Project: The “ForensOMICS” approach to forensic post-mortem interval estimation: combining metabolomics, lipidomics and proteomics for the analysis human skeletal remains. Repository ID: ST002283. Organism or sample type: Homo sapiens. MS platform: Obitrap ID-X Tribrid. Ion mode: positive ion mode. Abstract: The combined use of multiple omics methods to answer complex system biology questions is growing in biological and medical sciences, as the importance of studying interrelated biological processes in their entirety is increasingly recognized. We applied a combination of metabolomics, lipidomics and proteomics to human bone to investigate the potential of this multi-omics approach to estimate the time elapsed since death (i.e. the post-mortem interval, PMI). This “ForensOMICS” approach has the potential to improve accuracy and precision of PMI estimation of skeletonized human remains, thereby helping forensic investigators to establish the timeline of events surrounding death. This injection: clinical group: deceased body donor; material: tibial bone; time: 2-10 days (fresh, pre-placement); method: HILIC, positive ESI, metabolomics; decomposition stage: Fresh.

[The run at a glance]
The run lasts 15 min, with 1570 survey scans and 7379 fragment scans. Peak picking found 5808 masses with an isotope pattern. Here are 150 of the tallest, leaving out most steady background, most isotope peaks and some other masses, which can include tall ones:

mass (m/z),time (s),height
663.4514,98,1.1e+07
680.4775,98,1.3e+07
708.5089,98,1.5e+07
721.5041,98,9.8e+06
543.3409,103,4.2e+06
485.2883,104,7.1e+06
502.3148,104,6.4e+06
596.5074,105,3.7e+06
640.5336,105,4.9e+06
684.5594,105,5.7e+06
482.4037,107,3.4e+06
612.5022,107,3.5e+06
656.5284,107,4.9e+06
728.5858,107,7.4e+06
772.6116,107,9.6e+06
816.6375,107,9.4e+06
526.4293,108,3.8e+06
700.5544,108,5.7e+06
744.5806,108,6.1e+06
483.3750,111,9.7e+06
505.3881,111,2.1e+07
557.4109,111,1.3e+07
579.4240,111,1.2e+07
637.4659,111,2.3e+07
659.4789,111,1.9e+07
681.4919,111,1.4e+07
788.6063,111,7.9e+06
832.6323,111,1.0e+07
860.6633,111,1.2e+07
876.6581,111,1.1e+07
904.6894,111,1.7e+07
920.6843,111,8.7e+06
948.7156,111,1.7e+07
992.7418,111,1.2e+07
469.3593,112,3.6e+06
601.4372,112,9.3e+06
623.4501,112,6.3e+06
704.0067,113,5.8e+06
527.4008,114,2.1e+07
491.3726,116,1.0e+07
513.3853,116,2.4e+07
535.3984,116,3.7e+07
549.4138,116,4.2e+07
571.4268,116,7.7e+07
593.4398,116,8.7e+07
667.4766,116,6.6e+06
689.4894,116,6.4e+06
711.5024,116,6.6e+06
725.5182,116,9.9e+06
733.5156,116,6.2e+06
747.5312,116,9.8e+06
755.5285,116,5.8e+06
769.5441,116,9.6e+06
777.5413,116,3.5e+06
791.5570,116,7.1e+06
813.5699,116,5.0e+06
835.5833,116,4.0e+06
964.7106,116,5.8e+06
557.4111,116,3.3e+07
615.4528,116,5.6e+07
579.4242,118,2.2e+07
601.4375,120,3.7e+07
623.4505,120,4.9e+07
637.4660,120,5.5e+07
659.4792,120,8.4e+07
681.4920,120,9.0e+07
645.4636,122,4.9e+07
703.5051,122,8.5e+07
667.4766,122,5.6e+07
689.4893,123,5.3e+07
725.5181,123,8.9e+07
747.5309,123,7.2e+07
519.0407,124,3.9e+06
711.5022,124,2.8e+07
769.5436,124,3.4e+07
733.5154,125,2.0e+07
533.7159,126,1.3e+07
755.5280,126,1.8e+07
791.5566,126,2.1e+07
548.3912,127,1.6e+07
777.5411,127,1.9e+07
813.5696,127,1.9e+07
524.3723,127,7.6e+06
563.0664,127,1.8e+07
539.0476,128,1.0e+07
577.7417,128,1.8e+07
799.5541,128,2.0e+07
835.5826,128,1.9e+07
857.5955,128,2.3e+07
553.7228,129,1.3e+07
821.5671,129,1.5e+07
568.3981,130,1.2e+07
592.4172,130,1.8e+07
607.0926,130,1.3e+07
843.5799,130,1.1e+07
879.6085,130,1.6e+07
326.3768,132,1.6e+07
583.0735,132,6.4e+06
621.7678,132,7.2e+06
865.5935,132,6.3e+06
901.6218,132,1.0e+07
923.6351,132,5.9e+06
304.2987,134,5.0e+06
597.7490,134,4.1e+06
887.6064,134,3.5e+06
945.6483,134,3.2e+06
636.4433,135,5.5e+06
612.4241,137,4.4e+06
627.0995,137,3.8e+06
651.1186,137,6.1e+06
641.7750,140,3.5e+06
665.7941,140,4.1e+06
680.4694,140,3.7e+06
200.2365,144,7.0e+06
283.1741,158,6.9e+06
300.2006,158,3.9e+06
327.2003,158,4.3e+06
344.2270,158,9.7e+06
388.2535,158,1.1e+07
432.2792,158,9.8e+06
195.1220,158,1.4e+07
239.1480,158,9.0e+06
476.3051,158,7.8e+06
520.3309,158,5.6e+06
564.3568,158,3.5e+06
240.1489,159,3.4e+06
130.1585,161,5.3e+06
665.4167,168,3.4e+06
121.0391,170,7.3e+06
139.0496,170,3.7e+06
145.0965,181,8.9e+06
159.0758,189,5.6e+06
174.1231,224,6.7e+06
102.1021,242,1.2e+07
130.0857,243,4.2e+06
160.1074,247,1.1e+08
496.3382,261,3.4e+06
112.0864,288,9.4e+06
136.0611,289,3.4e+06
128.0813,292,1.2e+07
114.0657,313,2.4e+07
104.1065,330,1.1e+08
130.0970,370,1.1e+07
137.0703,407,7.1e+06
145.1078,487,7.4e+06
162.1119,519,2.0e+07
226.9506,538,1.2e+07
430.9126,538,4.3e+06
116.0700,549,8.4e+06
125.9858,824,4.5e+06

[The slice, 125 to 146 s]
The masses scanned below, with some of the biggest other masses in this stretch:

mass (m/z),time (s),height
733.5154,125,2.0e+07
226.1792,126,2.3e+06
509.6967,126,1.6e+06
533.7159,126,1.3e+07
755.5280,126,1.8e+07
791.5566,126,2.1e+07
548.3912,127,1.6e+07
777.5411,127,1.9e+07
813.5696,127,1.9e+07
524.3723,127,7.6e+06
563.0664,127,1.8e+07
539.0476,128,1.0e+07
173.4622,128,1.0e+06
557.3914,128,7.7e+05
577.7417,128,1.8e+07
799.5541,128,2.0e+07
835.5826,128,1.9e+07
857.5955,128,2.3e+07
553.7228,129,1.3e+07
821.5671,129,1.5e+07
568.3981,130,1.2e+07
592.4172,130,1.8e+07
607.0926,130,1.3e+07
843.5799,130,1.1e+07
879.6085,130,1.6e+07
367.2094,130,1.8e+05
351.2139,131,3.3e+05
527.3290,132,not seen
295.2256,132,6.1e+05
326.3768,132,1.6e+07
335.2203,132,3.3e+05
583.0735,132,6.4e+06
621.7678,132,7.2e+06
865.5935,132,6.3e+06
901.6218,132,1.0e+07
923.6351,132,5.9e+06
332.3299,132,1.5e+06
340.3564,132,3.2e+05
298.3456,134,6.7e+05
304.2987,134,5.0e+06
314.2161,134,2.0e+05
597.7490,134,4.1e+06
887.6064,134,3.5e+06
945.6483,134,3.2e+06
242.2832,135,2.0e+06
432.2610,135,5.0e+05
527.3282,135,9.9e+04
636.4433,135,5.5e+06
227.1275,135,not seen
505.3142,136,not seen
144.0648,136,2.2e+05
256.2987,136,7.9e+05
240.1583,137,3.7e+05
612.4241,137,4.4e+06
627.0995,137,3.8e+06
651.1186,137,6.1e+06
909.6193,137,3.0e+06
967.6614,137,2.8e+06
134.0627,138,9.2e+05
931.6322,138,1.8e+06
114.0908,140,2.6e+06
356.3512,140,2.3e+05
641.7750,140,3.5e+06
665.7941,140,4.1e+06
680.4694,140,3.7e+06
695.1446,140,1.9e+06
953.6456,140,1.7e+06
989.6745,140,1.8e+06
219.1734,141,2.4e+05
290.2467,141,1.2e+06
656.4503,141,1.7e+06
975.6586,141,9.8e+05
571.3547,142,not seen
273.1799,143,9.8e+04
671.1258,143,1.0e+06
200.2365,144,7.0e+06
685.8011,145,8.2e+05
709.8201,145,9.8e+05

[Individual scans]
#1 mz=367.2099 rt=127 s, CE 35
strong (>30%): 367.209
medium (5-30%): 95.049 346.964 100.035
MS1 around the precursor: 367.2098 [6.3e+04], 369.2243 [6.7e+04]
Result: Tentative composition C20H31O6+.

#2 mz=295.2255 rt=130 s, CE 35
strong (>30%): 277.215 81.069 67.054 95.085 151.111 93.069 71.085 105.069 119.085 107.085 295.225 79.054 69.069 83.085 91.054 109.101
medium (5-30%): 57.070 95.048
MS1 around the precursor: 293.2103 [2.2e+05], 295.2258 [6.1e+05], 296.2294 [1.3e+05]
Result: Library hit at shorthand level: FA 18:3;O | C18H30O3 | [M+H]+. Only the carbons, unsaturation and extra oxygens of the chain are known.
Fragment ions:
m/z 57.070 C4H9+
m/z 67.054 C5H7+
m/z 69.069 C5H9+
m/z 71.085 C5H11+
m/z 79.054 C6H7+
m/z 81.069 C6H9+
m/z 83.085 C6H11+
m/z 91.054 C7H7+
m/z 93.069 C7H9+
m/z 95.048 C6H7O+
m/z 95.085 C7H11+
m/z 105.069 C8H9+
m/z 107.085 C8H11+
m/z 109.101 C8H13+
m/z 119.085 C9H11+
m/z 151.111 C10H15O+
m/z 277.215 C18H29O2+ (loss of H2O)
m/z 295.225 C18H31O3+ precursor

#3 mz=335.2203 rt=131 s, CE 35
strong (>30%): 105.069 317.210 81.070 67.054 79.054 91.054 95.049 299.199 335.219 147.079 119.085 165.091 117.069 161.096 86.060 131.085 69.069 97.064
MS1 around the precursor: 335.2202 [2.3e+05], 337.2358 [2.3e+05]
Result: Likely formula C20H30O4 ([M+H]+, ion C20H31O4+).
Fragment ions:
m/z 67.054 C5H7+
m/z 69.069 C5H9+
m/z 79.054 C6H7+
m/z 81.070 C6H9+
m/z 91.054 C7H7+
m/z 95.049 C6H7O+
m/z 97.064 C6H9O+
m/z 105.069 C8H9+
m/z 117.069 C9H9+
m/z 119.085 C9H11+
m/z 131.085 C10H11+
m/z 147.079 C10H11O+
m/z 161.096 C11H13O+
m/z 165.091 C10H13O2+
m/z 299.199 C20H27O2+ (loss of 2 H2O)
m/z 317.210 C20H29O3+ (loss of H2O)
m/z 335.219 C20H31O4+ precursor

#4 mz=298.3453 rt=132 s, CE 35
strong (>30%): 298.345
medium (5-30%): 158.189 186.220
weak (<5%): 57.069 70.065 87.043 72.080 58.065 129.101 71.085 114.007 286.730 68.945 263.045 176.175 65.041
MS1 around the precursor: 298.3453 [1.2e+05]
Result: Composition C20H44N+; not identified further. Class: Organonitrogen compounds.
Fragment ions:
m/z 57.069 C4H9+
m/z 58.065 C3H8N+
m/z 71.085 C5H11+
m/z 72.080 C4H10N+
m/z 158.189 C10H24N+
m/z 186.220 C12H28N+
m/z 298.345 C20H44N+ precursor

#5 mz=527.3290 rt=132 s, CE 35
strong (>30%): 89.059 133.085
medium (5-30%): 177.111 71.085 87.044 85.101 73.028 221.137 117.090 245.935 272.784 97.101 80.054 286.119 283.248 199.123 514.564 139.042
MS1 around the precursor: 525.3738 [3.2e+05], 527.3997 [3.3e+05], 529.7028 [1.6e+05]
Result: Not annotated.

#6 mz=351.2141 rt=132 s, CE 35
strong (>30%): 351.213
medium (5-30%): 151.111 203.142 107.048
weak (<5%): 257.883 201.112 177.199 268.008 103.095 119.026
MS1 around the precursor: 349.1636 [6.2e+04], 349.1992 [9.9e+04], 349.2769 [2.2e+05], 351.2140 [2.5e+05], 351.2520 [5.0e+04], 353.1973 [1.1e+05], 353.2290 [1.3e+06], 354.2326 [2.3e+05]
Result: A weak lead: FA 20:5;O3, C20H30O5, [M+H]+. This scan alone may not settle the call.
Fragment ions:
m/z 107.048 C7H7O+
m/z 151.111 C10H15O+
m/z 201.112 C10H17O4+
m/z 203.142 C14H19O+
m/z 351.213 C20H31O5+ precursor

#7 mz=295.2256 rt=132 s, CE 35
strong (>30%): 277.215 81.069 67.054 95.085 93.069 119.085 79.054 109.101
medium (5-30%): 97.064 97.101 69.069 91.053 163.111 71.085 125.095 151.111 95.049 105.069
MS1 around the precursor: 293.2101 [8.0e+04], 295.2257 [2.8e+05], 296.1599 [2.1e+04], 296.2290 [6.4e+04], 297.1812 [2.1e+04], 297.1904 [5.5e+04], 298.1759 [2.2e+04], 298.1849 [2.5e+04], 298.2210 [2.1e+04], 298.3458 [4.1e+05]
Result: Composition C18H31O3+; not identified further.
Fragment ions:
m/z 67.054 C5H7+
m/z 69.069 C5H9+
m/z 71.085 C5H11+
m/z 79.054 C6H7+
m/z 81.069 C6H9+
m/z 91.053 C7H7+
m/z 93.069 C7H9+
m/z 95.049 C6H7O+
m/z 95.085 C7H11+
m/z 97.064 C6H9O+
m/z 97.101 C7H13+
m/z 105.069 C8H9+
m/z 109.101 C8H13+
m/z 119.085 C9H11+
m/z 125.095 C8H13O+
m/z 151.111 C10H15O+
m/z 163.111 C11H15O+
m/z 277.215 C18H29O2+ (loss of H2O)

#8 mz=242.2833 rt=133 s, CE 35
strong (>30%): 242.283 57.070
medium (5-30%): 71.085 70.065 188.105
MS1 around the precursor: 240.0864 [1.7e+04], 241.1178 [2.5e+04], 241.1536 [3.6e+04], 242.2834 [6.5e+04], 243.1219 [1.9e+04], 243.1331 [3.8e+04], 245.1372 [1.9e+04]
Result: Composition C16H36N+; not identified further. Class: Organonitrogen compounds.
Fragment ions:
m/z 57.070 C4H9+
m/z 71.085 C5H11+
m/z 242.283 C16H36N+ precursor

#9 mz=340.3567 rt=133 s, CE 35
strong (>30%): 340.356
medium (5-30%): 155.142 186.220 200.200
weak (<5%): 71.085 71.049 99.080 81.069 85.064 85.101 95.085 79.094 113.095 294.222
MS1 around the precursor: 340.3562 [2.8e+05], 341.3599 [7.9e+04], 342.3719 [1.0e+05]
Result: Composition C22H46NO+; not identified further.
Fragment ions:
m/z 71.049 C4H7O+
m/z 71.085 C5H11+
m/z 81.069 C6H9+
m/z 85.064 C5H9O+
m/z 85.101 C6H13+
m/z 95.085 C7H11+
m/z 99.080 C6H11O+
m/z 113.095 C7H13O+
m/z 155.142 C10H19O+
m/z 186.220 C12H28N+
m/z 200.200 C12H26NO+
m/z 340.356 C22H46NO+ precursor

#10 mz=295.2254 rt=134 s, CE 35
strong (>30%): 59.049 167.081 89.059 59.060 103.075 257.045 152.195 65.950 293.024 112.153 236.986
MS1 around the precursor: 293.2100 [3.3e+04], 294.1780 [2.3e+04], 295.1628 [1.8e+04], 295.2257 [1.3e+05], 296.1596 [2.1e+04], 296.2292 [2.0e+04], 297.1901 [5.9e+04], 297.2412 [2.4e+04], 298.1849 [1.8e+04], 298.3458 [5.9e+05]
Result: Tentative composition C18H31O3+. Some main peaks are unassigned, so the spectrum may be mixed.

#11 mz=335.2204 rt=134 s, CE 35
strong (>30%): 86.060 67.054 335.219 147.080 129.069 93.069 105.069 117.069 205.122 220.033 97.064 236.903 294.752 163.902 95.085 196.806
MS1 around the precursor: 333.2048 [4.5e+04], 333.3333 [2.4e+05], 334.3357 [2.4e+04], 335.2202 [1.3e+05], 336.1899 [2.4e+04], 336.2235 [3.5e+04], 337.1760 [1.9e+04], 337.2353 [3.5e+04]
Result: Composition C20H31O4+; not identified further.
Fragment ions:
m/z 67.054 C5H7+
m/z 93.069 C7H9+
m/z 95.085 C7H11+
m/z 97.064 C6H9O+
m/z 105.069 C8H9+
m/z 117.069 C9H9+
m/z 129.069 C10H9+
m/z 147.080 C10H11O+
m/z 205.122 C13H17O2+
m/z 335.219 C20H31O4+ precursor

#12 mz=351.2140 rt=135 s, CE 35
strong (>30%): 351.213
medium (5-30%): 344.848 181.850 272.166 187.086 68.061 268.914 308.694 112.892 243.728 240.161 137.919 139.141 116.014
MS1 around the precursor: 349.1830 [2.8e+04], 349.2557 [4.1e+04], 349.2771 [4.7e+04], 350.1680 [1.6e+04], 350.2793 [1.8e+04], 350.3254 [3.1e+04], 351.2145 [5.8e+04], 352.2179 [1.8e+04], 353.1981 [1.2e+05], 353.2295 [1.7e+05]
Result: Tentative composition C20H31O5+. This scan alone may not settle the call.

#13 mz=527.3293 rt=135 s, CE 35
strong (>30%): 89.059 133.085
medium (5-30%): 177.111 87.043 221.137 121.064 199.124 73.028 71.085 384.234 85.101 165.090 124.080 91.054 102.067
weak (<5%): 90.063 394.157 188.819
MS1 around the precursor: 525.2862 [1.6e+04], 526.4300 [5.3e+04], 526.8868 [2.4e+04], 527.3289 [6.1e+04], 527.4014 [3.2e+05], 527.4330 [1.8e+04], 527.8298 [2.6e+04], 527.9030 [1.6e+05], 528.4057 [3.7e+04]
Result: No annotation. The spectrum may be mixed.

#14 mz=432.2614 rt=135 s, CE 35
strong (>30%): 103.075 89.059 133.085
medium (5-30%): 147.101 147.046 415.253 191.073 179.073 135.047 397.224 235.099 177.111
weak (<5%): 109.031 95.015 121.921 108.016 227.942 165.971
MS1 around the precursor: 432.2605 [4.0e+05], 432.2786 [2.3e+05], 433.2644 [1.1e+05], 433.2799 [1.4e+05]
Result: Precursor loses H2O + NH3 to 397.224.

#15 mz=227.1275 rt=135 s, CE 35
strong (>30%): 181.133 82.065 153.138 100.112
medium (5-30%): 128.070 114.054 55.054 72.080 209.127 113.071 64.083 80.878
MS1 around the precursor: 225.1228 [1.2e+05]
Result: Tentative composition C12H19O4+. This scan alone may not settle the call. Some main peaks are unassigned, so the spectrum may be mixed.

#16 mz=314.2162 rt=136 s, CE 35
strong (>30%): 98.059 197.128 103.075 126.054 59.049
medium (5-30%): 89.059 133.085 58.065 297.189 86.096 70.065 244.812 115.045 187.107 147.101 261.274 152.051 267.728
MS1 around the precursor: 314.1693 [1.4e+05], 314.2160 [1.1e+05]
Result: Tentative composition C13H32NO7+. The spectrum may be mixed.
Fragment ions:
m/z 59.049 C3H7O+
m/z 89.059 C4H9O2+
m/z 103.075 C5H11O2+
m/z 133.085 C6H13O3+
m/z 147.101 C7H15O3+
m/z 297.189 C13H29O7+ (loss of NH3)

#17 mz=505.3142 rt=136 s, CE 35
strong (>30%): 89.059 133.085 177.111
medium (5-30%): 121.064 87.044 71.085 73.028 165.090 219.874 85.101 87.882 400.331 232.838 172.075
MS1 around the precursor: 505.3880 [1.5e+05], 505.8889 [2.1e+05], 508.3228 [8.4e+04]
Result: Candidate ion formulas, none certain: C29H45O7+ 0.83. The first would be C29H44O7 as [M+H]+. Under C29H45O7+: assigned ions: 165.090 C10H13O2+, 121.064 C8H9O+, 87.044 C4H7O2+, 85.101 C6H13+, 73.028 C3H5O2+, 71.085 C5H11+.

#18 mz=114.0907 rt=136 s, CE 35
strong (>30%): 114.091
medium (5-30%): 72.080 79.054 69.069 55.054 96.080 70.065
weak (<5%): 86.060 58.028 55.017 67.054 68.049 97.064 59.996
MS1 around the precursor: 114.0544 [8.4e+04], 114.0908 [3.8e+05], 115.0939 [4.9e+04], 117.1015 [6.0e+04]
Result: Composition C6H12NO+; not identified further.
Fragment ions:
m/z 55.017 C3H3O+ (loss of C3H9N)
m/z 55.054 C4H7+ (loss of C2H5NO)
m/z 58.028 C2H4NO+ (loss of C4H8)
m/z 67.054 C5H7+ (loss of CH5NO)
m/z 68.049 C4H6N+ (loss of C2H6O)
m/z 69.069 C5H9+ (loss of CH3NO)
m/z 70.065 C4H8N+ (loss of C2H4O)
m/z 72.080 C4H10N+ (loss of C2H2O)
m/z 79.054 C6H7+ (loss of H2O + NH3)
m/z 86.060 C4H8NO+ (loss of C2H4)
m/z 96.080 C6H10N+ (loss of H2O)
m/z 97.064 C6H9O+ (loss of NH3)
m/z 114.091 C6H12NO+ precursor

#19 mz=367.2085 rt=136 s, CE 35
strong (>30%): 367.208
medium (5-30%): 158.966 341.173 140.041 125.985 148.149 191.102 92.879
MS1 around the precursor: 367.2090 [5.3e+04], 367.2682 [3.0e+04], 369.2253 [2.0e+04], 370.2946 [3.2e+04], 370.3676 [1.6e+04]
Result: Tentative composition C18H32NaO6+. This scan alone may not settle the call. Some main peaks are unassigned, so the spectrum may be mixed.

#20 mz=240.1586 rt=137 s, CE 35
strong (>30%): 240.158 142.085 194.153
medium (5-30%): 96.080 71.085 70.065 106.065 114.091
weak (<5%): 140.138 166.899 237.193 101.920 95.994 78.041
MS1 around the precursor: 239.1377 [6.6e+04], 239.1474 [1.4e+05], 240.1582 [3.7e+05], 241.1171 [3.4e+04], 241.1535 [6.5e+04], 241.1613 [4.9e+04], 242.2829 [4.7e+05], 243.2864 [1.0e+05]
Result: Composition C13H22NO3+; not identified further. Class: Carboxylic acids and derivatives.
Fragment ions:
m/z 70.065 C4H8N+
m/z 71.085 C5H11+
m/z 96.080 C6H10N+
m/z 106.065 C7H8N+
m/z 114.091 C6H12NO+
m/z 142.085 C7H12NO2+ (loss of C6H10O)
m/z 194.153 C12H20NO+ (loss of CH2O2)
m/z 240.158 C13H22NO3+ precursor

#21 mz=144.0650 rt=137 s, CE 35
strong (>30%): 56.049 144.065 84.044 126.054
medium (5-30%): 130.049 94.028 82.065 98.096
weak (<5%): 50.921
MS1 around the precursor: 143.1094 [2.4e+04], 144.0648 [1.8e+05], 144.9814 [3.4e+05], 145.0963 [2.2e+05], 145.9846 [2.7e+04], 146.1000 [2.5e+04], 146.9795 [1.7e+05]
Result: Composition C6H10NO3+; not identified further.
Fragment ions:
m/z 56.049 C3H6N+ (loss of C3H4O3)
m/z 82.065 C5H8N+ (loss of CH2O3)
m/z 84.044 C4H6NO+ (loss of C2H4O2)
m/z 94.028 C5H4NO+
m/z 126.054 C6H8NO2+ (loss of H2O)
m/z 130.049 C5H8NO3+ (loss of CH2)
m/z 144.065 C6H10NO3+ precursor

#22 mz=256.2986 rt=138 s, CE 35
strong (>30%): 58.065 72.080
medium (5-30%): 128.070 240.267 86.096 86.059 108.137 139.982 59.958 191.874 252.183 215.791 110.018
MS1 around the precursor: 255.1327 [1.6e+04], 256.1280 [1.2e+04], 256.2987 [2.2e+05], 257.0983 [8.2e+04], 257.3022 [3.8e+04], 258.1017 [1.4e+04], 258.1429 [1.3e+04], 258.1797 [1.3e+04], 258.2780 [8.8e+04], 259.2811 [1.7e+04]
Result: [M]+ of C17H38N; probably Trimethyltetradecylammonium, CCCCCCCCCCCCCC[N+](C)(C)C or a near isomer. Class: Organonitrogen compounds. This scan alone may not settle the call.
Fragment ions:
m/z 58.065 C3H8N+
m/z 72.080 C4H10N+
m/z 86.096 C5H12N+
m/z 240.267 C16H34N+ (loss of CH4)

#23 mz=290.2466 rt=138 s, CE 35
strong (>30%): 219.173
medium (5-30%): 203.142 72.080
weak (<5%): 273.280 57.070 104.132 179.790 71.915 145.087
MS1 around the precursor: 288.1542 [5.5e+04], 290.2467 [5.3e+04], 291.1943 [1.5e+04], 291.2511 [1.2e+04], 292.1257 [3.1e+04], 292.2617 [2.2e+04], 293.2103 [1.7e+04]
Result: Composition C19H32NO+; not identified further. Class: Benzene and substituted derivatives.
Fragment ions:
m/z 57.070 C4H9+
m/z 72.080 C4H10N+
m/z 203.142 C14H19O+ (loss of C5H13N)
m/z 219.173 C15H23O+ (loss of C4H9N)

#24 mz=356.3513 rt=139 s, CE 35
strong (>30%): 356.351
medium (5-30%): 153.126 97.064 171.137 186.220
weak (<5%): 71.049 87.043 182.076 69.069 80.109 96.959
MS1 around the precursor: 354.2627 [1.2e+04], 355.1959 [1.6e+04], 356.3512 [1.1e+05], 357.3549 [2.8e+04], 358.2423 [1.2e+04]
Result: Tentative composition C22H46NO2+.
Fragment ions:
m/z 69.069 C5H9+
m/z 71.049 C4H7O+
m/z 87.043 C4H7O2+
m/z 97.064 C6H9O+
m/z 153.126 C10H17O+
m/z 171.137 C10H19O2+
m/z 186.220 C12H28N+
m/z 356.351 C22H46NO2+ precursor

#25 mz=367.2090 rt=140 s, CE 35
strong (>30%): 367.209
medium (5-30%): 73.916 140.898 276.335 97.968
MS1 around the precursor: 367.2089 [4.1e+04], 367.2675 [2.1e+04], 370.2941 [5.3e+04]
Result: Tentative composition C18H32NaO6+. This scan alone may not settle the call.

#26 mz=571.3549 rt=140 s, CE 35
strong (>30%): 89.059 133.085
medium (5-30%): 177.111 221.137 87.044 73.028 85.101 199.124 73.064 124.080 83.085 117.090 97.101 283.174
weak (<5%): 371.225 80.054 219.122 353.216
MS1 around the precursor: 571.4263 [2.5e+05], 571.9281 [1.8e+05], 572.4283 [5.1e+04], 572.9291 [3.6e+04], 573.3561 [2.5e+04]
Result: Unknown.

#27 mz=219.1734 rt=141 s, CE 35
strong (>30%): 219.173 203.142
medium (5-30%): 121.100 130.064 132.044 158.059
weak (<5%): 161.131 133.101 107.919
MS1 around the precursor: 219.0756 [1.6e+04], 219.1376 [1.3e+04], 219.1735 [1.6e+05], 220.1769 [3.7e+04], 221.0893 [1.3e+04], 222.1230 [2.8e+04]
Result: Elutes with scan 23, whose fragments include this mass, so it may be a piece broken off in the ion source. Going by this scan only: Likely formula C15H22O ([M+H]+, ion C15H23O+).
Structure candidates for C15H22O [M+H]+, most likely first:
3,5-Di-tert-butylbenzaldehyde, CC(C)(C)c1cc(C=O)cc(C(C)(C)C)c1: 31%
none of these: 69%
Fragment ions:
m/z 121.100 C9H13+ (loss of C6H10O)
m/z 133.101 C10H13+ (loss of C5H10O)
m/z 161.131 C12H17+ (loss of C3H6O)
m/z 203.142 C14H19O+ (loss of CH4)
m/z 219.173 C15H23O+ precursor

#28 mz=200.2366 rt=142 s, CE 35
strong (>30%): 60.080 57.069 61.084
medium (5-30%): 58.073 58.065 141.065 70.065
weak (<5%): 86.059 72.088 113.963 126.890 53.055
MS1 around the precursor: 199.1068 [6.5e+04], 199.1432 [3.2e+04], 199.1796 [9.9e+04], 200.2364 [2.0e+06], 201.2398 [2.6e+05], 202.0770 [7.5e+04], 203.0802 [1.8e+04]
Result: Tentatively decyltrimethylammonium ion, CCCCCCCCCC[N+](C)(C)C or a related isomer (C13H30N, [M]+). Class: Organonitrogen compounds. This scan alone may not settle the call.
Fragment ions:
m/z 57.069 C4H9+
m/z 58.065 C3H8N+
m/z 60.080 C3H10N+

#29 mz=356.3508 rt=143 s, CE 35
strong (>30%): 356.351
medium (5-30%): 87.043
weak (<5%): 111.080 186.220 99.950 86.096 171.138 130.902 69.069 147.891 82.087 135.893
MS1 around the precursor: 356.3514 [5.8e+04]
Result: Tentative composition C22H46NO2+.
Structure candidates, most likely first:
octadecyl 4-aminobutanoate, CCCCCCCCCCCCCCCCCCOC(=O)CCCN as [M+H]+: 12%
Phytyl acetate, CC(=O)OCC=C(C)CCCC(C)CCCC(C)CCCC(C)C as [M+NH4]+: 5%
cyclopentyl heptadecanoate, CCCCCCCCCCCCCCCCC(=O)OC1CCCC1 as [M+NH4]+: 4%
none of these: 79%
Fragment ions:
m/z 69.069 C5H9+
m/z 86.096 C5H12N+
m/z 87.043 C4H7O2+
m/z 111.080 C7H11O+
m/z 171.138 C10H19O2+
m/z 186.220 C12H28N+
m/z 356.351 C22H46NO2+ precursor

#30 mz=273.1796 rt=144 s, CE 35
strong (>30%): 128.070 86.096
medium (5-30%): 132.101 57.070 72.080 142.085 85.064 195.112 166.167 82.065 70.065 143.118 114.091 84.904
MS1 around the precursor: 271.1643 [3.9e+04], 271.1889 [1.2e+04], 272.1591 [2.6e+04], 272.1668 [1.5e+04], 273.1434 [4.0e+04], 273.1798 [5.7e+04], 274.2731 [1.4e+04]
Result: Likely formula C13H24N2O4 ([M+H]+, ion C13H25N2O4+). Class: Carboxylic acids and derivatives.
Fragment ions:
m/z 57.070 C4H9+
m/z 70.065 C4H8N+
m/z 72.080 C4H10N+
m/z 82.065 C5H8N+
m/z 85.064 C5H9O+
m/z 86.096 C5H12N+
m/z 114.091 C6H12NO+
m/z 128.070 C6H10NO2+
m/z 132.101 C6H14NO2+
m/z 142.085 C7H12NO2+
m/z 143.118 C7H15N2O+
m/z 195.112 C10H15N2O2+

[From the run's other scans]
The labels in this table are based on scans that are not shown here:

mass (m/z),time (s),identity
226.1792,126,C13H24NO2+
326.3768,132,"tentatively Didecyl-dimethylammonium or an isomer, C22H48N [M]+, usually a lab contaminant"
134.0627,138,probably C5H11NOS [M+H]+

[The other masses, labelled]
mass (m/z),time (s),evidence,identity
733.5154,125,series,"likely an ethoxylated polymer, one of a series 44.026 Da apart in neutral mass"
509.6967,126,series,"likely an ethoxylated polymer, one of a series 44.026 Da apart in neutral mass"
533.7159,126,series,"likely an ethoxylated polymer, one of a series 44.026 Da apart in neutral mass"
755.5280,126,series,"likely an ethoxylated polymer, one of a series 44.026 Da apart in neutral mass"
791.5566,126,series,"likely an ethoxylated polymer, one of a series 44.026 Da apart in neutral mass"
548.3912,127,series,"likely an ethoxylated polymer, one of a series 44.026 Da apart in neutral mass"
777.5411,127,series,"likely an ethoxylated polymer, one of a series 44.026 Da apart in neutral mass"
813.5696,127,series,"likely an ethoxylated polymer, one of a series 44.026 Da apart in neutral mass"
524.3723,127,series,"likely an ethoxylated polymer, one of a series 44.026 Da apart in neutral mass"
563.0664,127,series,"likely an ethoxylated polymer, one of a series 44.026 Da apart in neutral mass"
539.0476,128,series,"likely an ethoxylated polymer, one of a series 44.026 Da apart in neutral mass"
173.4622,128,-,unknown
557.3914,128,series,"likely an ethoxylated polymer, one of a series 44.026 Da apart in neutral mass"
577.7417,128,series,"likely an ethoxylated polymer, one of a series 44.026 Da apart in neutral mass"
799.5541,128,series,"likely an ethoxylated polymer, one of a series 44.026 Da apart in neutral mass"
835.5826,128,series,"likely an ethoxylated polymer, one of a series 44.026 Da apart in neutral mass"
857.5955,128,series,"likely an ethoxylated polymer, one of a series 44.026 Da apart in neutral mass"
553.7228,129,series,"likely an ethoxylated polymer, one of a series 44.026 Da apart in neutral mass"
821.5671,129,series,"likely an ethoxylated polymer, one of a series 44.026 Da apart in neutral mass"
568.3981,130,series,"likely an ethoxylated polymer, one of a series 44.026 Da apart in neutral mass"
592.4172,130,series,"likely an ethoxylated polymer, one of a series 44.026 Da apart in neutral mass"
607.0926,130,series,"likely an ethoxylated polymer, one of a series 44.026 Da apart in neutral mass"
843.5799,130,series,"likely an ethoxylated polymer, one of a series 44.026 Da apart in neutral mass"
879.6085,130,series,"likely an ethoxylated polymer, one of a series 44.026 Da apart in neutral mass"
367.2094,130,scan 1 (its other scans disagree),tentatively C20H31O6+
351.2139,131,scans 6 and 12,"tentatively FA 20:5;O3, C20H30O5 [M+H]+"
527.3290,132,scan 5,unknown
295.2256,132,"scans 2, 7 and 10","putatively FA 18:3;O, C18H30O3 [M+H]+"
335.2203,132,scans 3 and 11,probably C20H30O4 [M+H]+
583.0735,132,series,"likely an ethoxylated polymer, one of a series 44.026 Da apart in neutral mass"
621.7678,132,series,"likely an ethoxylated polymer, one of a series 44.026 Da apart in neutral mass"
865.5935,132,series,"likely an ethoxylated polymer, one of a series 44.026 Da apart in neutral mass"
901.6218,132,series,"likely an ethoxylated polymer, one of a series 44.026 Da apart in neutral mass"
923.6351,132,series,"likely an ethoxylated polymer, one of a series 44.026 Da apart in neutral mass"
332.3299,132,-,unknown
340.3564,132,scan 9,C22H46NO+
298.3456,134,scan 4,C20H44N+
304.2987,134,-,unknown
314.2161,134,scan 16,tentatively C13H32NO7+ (the spectrum may be mixed)
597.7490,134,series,"likely an ethoxylated polymer, one of a series 44.026 Da apart in neutral mass"
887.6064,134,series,"likely an ethoxylated polymer, one of a series 44.026 Da apart in neutral mass"
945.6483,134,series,"likely an ethoxylated polymer, one of a series 44.026 Da apart in neutral mass"
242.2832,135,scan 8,C16H36N+
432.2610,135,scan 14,unknown
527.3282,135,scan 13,unknown
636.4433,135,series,"likely an ethoxylated polymer, one of a series 44.026 Da apart in neutral mass"
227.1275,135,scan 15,"tentatively C12H19O4+ (the spectrum may be mixed) (not in the survey scan, so doubtful)"
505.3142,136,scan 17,unknown
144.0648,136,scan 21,C6H10NO3+
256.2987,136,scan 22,"likely Trimethyltetradecylammonium or an isomer, C17H38N [M]+, usually a lab contaminant"
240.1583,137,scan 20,C13H22NO3+
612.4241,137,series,"likely an ethoxylated polymer, one of a series 44.026 Da apart in neutral mass"
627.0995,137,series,"likely an ethoxylated polymer, one of a series 44.026 Da apart in neutral mass"
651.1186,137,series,"likely an ethoxylated polymer, one of a series 44.026 Da apart in neutral mass"
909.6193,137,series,"likely an ethoxylated polymer, one of a series 44.026 Da apart in neutral mass"
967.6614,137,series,"likely an ethoxylated polymer, one of a series 44.026 Da apart in neutral mass"
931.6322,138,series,"likely an ethoxylated polymer, one of a series 44.026 Da apart in neutral mass"
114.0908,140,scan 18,C6H12NO+
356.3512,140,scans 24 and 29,tentatively C22H46NO2+
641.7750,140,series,"likely an ethoxylated polymer, one of a series 44.026 Da apart in neutral mass"
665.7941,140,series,"likely an ethoxylated polymer, one of a series 44.026 Da apart in neutral mass"
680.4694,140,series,"likely an ethoxylated polymer, one of a series 44.026 Da apart in neutral mass"
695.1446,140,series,"likely an ethoxylated polymer, one of a series 44.026 Da apart in neutral mass"
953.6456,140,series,"likely an ethoxylated polymer, one of a series 44.026 Da apart in neutral mass"
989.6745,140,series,"likely an ethoxylated polymer, one of a series 44.026 Da apart in neutral mass"
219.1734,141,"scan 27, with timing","C15H23O+, probably an in-source fragment of the molecule that gives 290.2467 (C19H32NO+)"
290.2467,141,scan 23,C19H32NO+
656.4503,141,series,"likely an ethoxylated polymer, one of a series 44.026 Da apart in neutral mass"
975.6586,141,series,"likely an ethoxylated polymer, one of a series 44.026 Da apart in neutral mass"
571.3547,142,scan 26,unknown
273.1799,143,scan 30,probably C13H24N2O4 [M+H]+
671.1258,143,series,"likely an ethoxylated polymer, one of a series 44.026 Da apart in neutral mass"
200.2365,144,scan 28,"tentatively decyltrimethylammonium ion or an isomer, C13H30N [M]+, usually a lab contaminant"
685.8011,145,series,"likely an ethoxylated polymer, one of a series 44.026 Da apart in neutral mass"
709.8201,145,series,"likely an ethoxylated polymer, one of a series 44.026 Da apart in neutral mass"